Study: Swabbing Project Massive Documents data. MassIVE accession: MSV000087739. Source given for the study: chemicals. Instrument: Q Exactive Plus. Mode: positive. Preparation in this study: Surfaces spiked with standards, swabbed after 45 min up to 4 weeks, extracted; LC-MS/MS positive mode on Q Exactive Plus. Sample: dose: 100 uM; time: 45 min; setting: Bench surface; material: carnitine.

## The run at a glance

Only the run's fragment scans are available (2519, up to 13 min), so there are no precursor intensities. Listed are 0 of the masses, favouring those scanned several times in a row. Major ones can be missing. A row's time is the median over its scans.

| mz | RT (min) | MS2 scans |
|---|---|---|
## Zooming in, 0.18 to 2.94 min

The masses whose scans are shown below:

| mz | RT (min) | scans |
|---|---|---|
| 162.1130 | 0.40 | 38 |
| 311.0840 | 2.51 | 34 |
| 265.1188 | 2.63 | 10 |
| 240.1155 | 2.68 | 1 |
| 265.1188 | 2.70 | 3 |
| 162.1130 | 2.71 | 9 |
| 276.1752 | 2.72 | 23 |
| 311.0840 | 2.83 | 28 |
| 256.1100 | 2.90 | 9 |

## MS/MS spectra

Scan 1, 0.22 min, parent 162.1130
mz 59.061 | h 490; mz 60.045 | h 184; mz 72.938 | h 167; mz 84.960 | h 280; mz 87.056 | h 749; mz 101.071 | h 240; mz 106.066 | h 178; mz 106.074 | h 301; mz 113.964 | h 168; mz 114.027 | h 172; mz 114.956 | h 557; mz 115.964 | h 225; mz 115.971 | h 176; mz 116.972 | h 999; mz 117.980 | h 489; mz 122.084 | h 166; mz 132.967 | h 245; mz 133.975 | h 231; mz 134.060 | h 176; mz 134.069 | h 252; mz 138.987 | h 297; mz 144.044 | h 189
The ion is C7H16NO3+. This scan alone may not settle the call. Much of the strong signal is not assigned to this ion.

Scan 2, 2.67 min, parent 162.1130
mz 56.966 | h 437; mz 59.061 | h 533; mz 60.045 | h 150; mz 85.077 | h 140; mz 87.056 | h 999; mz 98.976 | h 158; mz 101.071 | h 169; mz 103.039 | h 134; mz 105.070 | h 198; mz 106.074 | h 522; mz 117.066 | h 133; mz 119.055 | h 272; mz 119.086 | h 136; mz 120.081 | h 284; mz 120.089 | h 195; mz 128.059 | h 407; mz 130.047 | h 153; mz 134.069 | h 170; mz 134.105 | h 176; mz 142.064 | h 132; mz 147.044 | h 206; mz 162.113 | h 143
Best ion formula, uncertain: C7H16NO3+. This scan alone may not settle the call. Much of the strong signal is not assigned to this ion.

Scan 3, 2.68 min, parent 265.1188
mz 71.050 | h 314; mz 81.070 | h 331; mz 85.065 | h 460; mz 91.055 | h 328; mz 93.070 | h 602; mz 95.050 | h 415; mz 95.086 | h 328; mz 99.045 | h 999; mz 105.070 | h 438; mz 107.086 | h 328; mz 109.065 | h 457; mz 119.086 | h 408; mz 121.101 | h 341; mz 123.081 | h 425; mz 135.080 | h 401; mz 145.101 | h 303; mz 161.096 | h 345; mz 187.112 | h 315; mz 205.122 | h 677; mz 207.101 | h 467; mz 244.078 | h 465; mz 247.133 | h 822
[M+H]+ of C13H16N2O4, probably Phenylacetylglutamine, NC(=O)CCC(NC(=O)Cc1ccccc1)C(=O)O. This scan alone may not settle the call.
Candidates for C13H16N2O4 [M+H]+, with the chance of each: Phenylacetylglutamine, NC(=O)CCC(NC(=O)Cc1ccccc1)C(=O)O: 74% | other: 26%
Peak formulas, by exact mass: 207.101 C12H15O3+ (loss of CH2N2O) | 161.096 C11H13O+ (loss of C2H4N2O3) | 145.101 C11H13+ (loss of C2H4N2O4) | 135.080 C9H11O+ (loss of C4H6N2O3) | 123.081 C8H11O+ (loss of C5H6N2O3) | 121.101 C9H13+ (loss of C4H4N2O4) | 119.086 C9H11+ (loss of C4H6N2O4) | 109.065 C7H9O+ (loss of C6H8N2O3) | 107.086 C8H11+ (loss of C5H6N2O4) | 105.070 C8H9+ (loss of C5H8N2O4) | 99.045 C5H7O2+ (loss of C8H10N2O2) | 95.086 C7H11+ (loss of C6H6N2O4) | 95.050 C6H7O+ (loss of C7H10N2O3) | 93.070 C7H9+ from *Cc1ccccc1 | 91.055 C7H7+ benzyl/tropylium | 85.065 C5H9O+ (loss of C8H8N2O3) | 81.070 C6H9+ (loss of C7H8N2O4) | 71.050 C4H7O+ (loss of C9H10N2O3)

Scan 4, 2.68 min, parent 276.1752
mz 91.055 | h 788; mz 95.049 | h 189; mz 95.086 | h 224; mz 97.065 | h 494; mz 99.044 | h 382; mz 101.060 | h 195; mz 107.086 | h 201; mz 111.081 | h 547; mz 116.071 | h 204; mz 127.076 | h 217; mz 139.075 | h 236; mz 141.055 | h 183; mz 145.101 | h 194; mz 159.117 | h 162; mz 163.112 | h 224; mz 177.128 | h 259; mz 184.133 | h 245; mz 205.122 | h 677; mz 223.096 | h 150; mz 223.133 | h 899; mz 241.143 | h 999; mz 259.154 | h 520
Fragments with one fitting formula: 116.071 C5H10NO2+, 95.086 C7H11+, 91.055 C7H7+. Often a marker: 91.055 (benzyl or tropylium); isomers are possible.

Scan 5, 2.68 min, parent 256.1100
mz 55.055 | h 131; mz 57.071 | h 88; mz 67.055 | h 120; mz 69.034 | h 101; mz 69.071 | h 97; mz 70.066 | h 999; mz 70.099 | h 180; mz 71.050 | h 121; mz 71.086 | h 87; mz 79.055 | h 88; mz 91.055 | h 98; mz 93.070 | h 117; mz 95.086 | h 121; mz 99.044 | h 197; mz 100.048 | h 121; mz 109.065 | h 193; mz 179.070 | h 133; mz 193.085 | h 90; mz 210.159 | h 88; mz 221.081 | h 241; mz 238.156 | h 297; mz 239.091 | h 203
Best ion formula, uncertain: C13H19ClNO2+. This spectrum alone may not be enough to confirm it.
Candidates for C13H18ClNO2 [M+H]+, with the chance of each: Radafaxine, CC1NC(C)(C)COC1(O)c1cccc(Cl)c1: 20% | hydroxybupropion, CC(NC(C)(C)CO)C(=O)c1cccc(Cl)c1: 3% | 2-(4-chlorophenyl)-3,5,5-trimethylmorpholin-2-ol, CC1NC(C)(C)COC1(O)c1ccc(Cl)cc1: 3% | other: 74%
Peak formulas, by exact mass: 109.065 C7H9O+ (loss of C6H10ClNO) | 99.044 C5H7O2+ (loss of C8H12ClN) | 95.086 C7H11+ (loss of C6H8ClNO2) | 93.070 C7H9+ (loss of C6H10ClNO2) | 91.055 C7H7+ (loss of C6H12ClNO2) | 79.055 C6H7+ (loss of C7H12ClNO2) | 71.086 C5H11+ (loss of C8H8ClNO2) | 71.050 C4H7O+ (loss of C9H12ClNO) | 70.066 C4H8N+ (loss of C9H11ClO2) | 69.071 C5H9+ (loss of C8H10ClNO2) | 69.034 C4H5O+ (loss of C9H14ClNO) | 67.055 C5H7+ (loss of C8H12ClNO2) | 57.071 C4H9+ (loss of C9H10ClNO2) | 55.055 C4H7+

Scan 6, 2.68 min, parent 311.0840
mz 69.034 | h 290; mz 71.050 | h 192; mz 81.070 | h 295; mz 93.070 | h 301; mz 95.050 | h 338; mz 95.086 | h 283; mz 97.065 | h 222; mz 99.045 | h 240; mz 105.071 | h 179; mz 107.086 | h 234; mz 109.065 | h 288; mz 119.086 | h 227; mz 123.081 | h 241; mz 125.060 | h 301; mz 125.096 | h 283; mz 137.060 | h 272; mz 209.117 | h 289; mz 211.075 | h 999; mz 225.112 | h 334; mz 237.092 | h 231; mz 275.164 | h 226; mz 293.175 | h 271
Fragments with one fitting formula: 119.086 C9H11+, 107.086 C8H11+, 105.071 C8H9+, 99.045 C5H7O2+, 95.086 C7H11+, 93.070 C7H9+, 81.070 C6H9+, 71.050 C4H7O+, 69.034 C4H5O+.

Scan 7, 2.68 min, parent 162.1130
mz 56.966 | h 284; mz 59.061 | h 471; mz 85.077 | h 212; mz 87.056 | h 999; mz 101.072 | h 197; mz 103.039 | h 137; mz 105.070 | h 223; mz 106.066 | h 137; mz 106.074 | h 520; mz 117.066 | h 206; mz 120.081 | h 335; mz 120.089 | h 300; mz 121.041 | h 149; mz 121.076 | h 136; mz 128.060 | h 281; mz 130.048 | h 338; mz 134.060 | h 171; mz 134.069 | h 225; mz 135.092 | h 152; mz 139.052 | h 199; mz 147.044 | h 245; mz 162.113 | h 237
Best ion formula, uncertain: C7H16NO3+. Much of the strong signal is not assigned to this ion.

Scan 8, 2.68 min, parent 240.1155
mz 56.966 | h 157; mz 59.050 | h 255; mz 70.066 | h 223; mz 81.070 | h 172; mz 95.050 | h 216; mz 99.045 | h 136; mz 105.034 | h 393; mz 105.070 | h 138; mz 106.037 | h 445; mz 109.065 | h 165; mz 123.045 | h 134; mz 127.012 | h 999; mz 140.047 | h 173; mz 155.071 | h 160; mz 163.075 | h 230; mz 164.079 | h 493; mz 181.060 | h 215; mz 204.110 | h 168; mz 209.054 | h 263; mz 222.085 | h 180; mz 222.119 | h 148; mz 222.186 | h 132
Fragments with one fitting formula: 105.070 C8H9+, 81.070 C6H9+, 70.066 C4H8N+, 59.050 C3H7O+. Often a marker: 70.066 (proline immonium); isomers are possible.

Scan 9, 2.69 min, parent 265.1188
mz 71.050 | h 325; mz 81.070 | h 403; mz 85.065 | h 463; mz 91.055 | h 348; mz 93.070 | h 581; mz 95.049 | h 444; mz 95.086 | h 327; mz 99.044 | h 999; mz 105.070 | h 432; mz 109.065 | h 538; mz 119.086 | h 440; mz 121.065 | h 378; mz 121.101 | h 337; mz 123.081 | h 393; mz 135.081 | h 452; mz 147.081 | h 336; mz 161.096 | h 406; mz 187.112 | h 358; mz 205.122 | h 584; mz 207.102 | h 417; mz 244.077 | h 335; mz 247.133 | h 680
[M+H]+ of C13H16N2O4, probably Phenylacetylglutamine, NC(=O)CCC(NC(=O)Cc1ccccc1)C(=O)O. Likely class: Carboxylic acids and derivatives. This scan alone may not settle the call.
Candidates for C13H16N2O4 [M+H]+, with the chance of each: Phenylacetylglutamine, NC(=O)CCC(NC(=O)Cc1ccccc1)C(=O)O: 74% | other: 26%
Peak formulas, by exact mass: 207.102 C12H15O3+ (loss of CH2N2O) | 161.096 C11H13O+ (loss of C2H4N2O3) | 147.081 C10H11O+ (loss of C3H6N2O3) | 135.081 C9H11O+ (loss of C4H6N2O3) | 123.081 C8H11O+ (loss of C5H6N2O3) | 121.101 C9H13+ (loss of C4H4N2O4) | 121.065 C8H9O+ from *C(=O)Cc1ccccc1 | 119.086 C9H11+ (loss of C4H6N2O4) | 109.065 C7H9O+ (loss of C6H8N2O3) | 105.070 C8H9+ (loss of C5H8N2O4) | 99.044 C5H7O2+ (loss of C8H10N2O2) | 95.086 C7H11+ (loss of C6H6N2O4) | 95.049 C6H7O+ (loss of C7H10N2O3) | 93.070 C7H9+ from *Cc1ccccc1 | 91.055 C7H7+ benzyl/tropylium | 85.065 C5H9O+ (loss of C8H8N2O3) | 81.070 C6H9+ (loss of C7H8N2O4) | 71.050 C4H7O+ (loss of C9H10N2O3)

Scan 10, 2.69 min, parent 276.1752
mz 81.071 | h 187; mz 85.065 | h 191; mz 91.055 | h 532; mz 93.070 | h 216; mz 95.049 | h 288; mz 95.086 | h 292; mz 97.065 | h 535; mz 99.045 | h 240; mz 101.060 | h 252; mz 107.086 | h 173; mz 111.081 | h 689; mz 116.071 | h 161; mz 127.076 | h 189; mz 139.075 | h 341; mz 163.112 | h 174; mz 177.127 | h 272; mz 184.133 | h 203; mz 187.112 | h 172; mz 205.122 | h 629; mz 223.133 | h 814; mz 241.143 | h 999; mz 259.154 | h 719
Best ion formula, uncertain: C20H22N+. This spectrum alone may not be enough to confirm it. Much of the strong signal is not assigned to this ion.

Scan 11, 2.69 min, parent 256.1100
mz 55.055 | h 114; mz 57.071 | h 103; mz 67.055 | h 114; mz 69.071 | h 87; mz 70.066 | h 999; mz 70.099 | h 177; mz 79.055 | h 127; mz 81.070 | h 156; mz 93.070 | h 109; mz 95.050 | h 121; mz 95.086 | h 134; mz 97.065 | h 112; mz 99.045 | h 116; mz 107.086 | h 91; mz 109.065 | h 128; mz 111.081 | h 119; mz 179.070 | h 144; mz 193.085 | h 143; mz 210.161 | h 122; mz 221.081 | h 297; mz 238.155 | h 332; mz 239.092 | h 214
Fragments with one fitting formula: 107.086 C8H11+, 97.065 C6H9O+, 95.086 C7H11+, 95.050 C6H7O+, 93.070 C7H9+, 81.070 C6H9+, 79.055 C6H7+, 70.066 C4H8N+, 69.071 C5H9+, 67.055 C5H7+, 57.071 C4H9+, 55.055 C4H7+. Often a marker: 70.066 (proline immonium); isomers are possible.

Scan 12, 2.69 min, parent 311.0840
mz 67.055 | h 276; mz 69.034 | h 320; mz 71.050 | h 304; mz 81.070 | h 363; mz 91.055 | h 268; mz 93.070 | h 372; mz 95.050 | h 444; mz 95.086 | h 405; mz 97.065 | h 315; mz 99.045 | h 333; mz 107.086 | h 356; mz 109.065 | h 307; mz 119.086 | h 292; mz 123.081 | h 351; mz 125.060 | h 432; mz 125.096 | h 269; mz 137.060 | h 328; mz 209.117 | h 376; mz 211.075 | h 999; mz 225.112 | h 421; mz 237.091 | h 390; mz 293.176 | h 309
Formula candidates: C18H16O3P+ 0.59; C19H16ClO2+ 0.17. Top candidate: [M+H]+ of C18H15O3P. Under C18H16O3P+: fragments: 119.086 C9H11+, 107.086 C8H11+, 93.070 C7H9+, 91.055 C7H7+, 81.070 C6H9+, 67.055 C5H7+.

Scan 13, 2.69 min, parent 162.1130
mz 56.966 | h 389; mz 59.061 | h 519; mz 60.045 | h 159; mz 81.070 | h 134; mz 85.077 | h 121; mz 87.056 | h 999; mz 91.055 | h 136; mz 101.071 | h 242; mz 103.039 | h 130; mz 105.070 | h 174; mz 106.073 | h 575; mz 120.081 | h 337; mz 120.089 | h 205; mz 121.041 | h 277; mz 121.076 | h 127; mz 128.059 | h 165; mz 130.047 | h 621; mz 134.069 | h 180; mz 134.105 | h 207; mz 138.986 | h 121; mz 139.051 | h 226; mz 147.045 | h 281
Best ion formula, uncertain: C7H16NO3+. Much of the strong signal is not assigned to this ion.

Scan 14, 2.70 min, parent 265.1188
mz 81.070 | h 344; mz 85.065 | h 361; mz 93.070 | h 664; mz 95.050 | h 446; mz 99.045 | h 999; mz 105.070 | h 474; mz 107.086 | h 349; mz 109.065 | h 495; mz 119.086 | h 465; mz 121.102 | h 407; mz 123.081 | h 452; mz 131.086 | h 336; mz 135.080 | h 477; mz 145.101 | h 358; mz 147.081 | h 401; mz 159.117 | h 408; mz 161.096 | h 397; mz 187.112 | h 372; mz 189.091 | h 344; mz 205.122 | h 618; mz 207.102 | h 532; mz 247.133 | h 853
[M+H]+ of C13H16N2O4, probably Phenylacetylglutamine, NC(=O)CCC(NC(=O)Cc1ccccc1)C(=O)O. This scan alone may not settle the call.
Candidates for C13H16N2O4 [M+H]+, with the chance of each: Phenylacetylglutamine, NC(=O)CCC(NC(=O)Cc1ccccc1)C(=O)O: 74% | other: 26%
Peak formulas, by exact mass: 207.102 C12H15O3+ (loss of CH2N2O) | 189.091 C12H13O2+ (loss of CH4N2O2) | 161.096 C11H13O+ (loss of C2H4N2O3) | 159.117 C12H15+ (loss of CH2N2O4) | 147.081 C10H11O+ (loss of C3H6N2O3) | 145.101 C11H13+ (loss of C2H4N2O4) | 135.080 C9H11O+ (loss of C4H6N2O3) | 131.086 C10H11+ (loss of C3H6N2O4) | 123.081 C8H11O+ (loss of C5H6N2O3) | 121.102 C9H13+ (loss of C4H4N2O4) | 119.086 C9H11+ (loss of C4H6N2O4) | 109.065 C7H9O+ (loss of C6H8N2O3) | 107.086 C8H11+ (loss of C5H6N2O4) | 105.070 C8H9+ (loss of C5H8N2O4) | 99.045 C5H7O2+ (loss of C8H10N2O2) | 95.050 C6H7O+ (loss of C7H10N2O3) | 93.070 C7H9+ from *Cc1ccccc1 | 85.065 C5H9O+ (loss of C8H8N2O3) | 81.070 C6H9+ (loss of C7H8N2O4)

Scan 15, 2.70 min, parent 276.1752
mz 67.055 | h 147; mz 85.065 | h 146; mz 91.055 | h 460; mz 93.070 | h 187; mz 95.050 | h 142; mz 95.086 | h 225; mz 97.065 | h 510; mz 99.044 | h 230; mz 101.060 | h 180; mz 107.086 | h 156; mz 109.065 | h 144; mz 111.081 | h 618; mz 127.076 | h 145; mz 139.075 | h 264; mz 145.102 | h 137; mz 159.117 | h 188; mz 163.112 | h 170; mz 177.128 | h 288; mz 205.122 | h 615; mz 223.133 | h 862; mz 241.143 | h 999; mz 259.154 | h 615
Best ion formula, uncertain: C20H22N+. This spectrum alone may not be enough to confirm it. Much of the strong signal is not assigned to this ion.

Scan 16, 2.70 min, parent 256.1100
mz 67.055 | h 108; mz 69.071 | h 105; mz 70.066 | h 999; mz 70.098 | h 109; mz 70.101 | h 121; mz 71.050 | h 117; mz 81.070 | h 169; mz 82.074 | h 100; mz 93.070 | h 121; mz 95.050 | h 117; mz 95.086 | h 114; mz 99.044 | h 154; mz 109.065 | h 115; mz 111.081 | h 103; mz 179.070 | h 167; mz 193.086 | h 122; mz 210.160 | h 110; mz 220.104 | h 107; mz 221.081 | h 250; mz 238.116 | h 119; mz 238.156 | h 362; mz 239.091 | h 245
Best ion formula, uncertain: C13H19ClNO2+. This spectrum alone may not be enough to confirm it.
Candidates for C13H18ClNO2 [M+H]+, with the chance of each: Radafaxine, CC1NC(C)(C)COC1(O)c1cccc(Cl)c1: 12% | hydroxybupropion, CC(NC(C)(C)CO)C(=O)c1cccc(Cl)c1: 3% | other: 85%
Peak formulas, by exact mass: 111.081 C7H11O+ (loss of C6H8ClNO) | 109.065 C7H9O+ (loss of C6H10ClNO) | 99.044 C5H7O2+ (loss of C8H12ClN) | 95.086 C7H11+ (loss of C6H8ClNO2) | 95.050 C6H7O+ (loss of C7H12ClNO) | 93.070 C7H9+ (loss of C6H10ClNO2) | 81.070 C6H9+ (loss of C7H10ClNO2) | 71.050 C4H7O+ (loss of C9H12ClNO) | 70.066 C4H8N+ (loss of C9H11ClO2) | 69.071 C5H9+ (loss of C8H10ClNO2) | 67.055 C5H7+ (loss of C8H12ClNO2)

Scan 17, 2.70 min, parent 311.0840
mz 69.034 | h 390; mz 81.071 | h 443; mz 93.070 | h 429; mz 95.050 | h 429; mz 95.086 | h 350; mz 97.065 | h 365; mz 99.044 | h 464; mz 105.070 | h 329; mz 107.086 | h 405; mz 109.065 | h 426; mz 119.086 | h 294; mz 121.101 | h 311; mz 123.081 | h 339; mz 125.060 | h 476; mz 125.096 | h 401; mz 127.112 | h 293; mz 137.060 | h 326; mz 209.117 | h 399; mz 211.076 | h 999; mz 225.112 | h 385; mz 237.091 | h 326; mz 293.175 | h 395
Formula candidates: C18H16O3P+ 0.55; C19H16ClO2+ 0.17. Top candidate: [M+H]+ of C18H15O3P. Under C18H16O3P+: fragment formulas: 119.086 C9H11+, 107.086 C8H11+, 105.070 C8H9+, 93.070 C7H9+, 81.071 C6H9+.

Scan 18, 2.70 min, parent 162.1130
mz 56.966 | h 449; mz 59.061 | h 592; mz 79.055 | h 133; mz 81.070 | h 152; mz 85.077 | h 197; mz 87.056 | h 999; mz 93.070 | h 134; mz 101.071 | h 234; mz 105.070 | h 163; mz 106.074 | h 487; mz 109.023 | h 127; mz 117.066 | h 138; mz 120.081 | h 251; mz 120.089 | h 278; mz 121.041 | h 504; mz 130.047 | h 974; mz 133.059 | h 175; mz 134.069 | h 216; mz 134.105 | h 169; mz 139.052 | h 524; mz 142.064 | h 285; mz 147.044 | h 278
Best ion formula, uncertain: C7H16NO3+. Much of the strong signal is not assigned to this ion.

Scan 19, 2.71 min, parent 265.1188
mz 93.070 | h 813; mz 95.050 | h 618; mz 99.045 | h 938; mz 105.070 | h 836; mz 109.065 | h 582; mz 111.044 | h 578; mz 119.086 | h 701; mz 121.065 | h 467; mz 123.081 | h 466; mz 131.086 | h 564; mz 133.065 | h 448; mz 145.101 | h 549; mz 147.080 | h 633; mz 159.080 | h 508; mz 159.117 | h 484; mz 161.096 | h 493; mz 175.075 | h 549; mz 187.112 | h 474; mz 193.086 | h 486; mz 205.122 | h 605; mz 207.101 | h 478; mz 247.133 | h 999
The ion is C13H17N2O4+. This scan alone may not settle the call.
Peak formulas, by exact mass: 207.101 C12H15O3+ (loss of CH2N2O) | 193.086 C11H13O3+ (loss of C2H4N2O) | 175.075 C11H11O2+ (loss of C2H6N2O2) | 161.096 C11H13O+ (loss of C2H4N2O3) | 159.117 C12H15+ (loss of CH2N2O4) | 159.080 C11H11O+ (loss of C2H6N2O3) | 147.080 C10H11O+ (loss of C3H6N2O3) | 145.101 C11H13+ (loss of C2H4N2O4) | 133.065 C9H9O+ (loss of C4H8N2O3) | 131.086 C10H11+ (loss of C3H6N2O4) | 123.081 C8H11O+ (loss of C5H6N2O3) | 121.065 C8H9O+ (loss of C5H8N2O3) | 119.086 C9H11+ (loss of C4H6N2O4) | 111.044 C6H7O2+ (loss of C7H10N2O2) | 109.065 C7H9O+ (loss of C6H8N2O3) | 105.070 C8H9+ (loss of C5H8N2O4) | 99.045 C5H7O2+ (loss of C8H10N2O2) | 95.050 C6H7O+ (loss of C7H10N2O3) | 93.070 C7H9+ (loss of C6H8N2O4)

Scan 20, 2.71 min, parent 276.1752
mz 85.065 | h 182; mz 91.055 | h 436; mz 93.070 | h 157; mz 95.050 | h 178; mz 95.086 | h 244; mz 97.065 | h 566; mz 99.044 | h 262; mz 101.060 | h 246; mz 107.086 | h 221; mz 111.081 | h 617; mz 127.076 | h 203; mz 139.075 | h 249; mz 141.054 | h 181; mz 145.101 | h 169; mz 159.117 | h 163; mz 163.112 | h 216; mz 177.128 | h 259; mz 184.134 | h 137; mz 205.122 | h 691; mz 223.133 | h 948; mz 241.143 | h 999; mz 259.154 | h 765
Best ion formula, uncertain: C20H22N+. This spectrum alone may not be enough to confirm it. Much of the strong signal is not assigned to this ion.

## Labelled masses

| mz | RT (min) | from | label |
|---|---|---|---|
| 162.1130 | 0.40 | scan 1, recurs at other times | probably C7H16NO3+ (the spectrum may be mixed) (perhaps background, or a peak's tail) |
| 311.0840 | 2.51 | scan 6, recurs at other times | unknown (perhaps background, or a peak's tail) |
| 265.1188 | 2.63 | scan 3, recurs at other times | likely Phenylacetylglutamine, C13H16N2O4 [M+H]+ (perhaps background, or a peak's tail) |
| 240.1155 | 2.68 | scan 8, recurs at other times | unknown (perhaps background, or a peak's tail) |
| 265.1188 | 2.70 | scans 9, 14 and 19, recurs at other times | likely Phenylacetylglutamine, C13H16N2O4 [M+H]+ (perhaps background, or a peak's tail) |
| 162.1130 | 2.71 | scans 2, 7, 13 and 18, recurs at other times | tentatively C7H16NO3+ (the spectrum may be mixed) (perhaps background, or a peak's tail) |
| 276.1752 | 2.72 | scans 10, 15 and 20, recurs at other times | tentatively C20H22N+ (the spectrum may be mixed) (perhaps background, or a peak's tail) |
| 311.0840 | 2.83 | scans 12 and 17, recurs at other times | unknown (perhaps background, or a peak's tail) |
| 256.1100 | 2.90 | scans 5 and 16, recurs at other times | tentatively C13H19ClNO2+ (perhaps background, or a peak's tail) |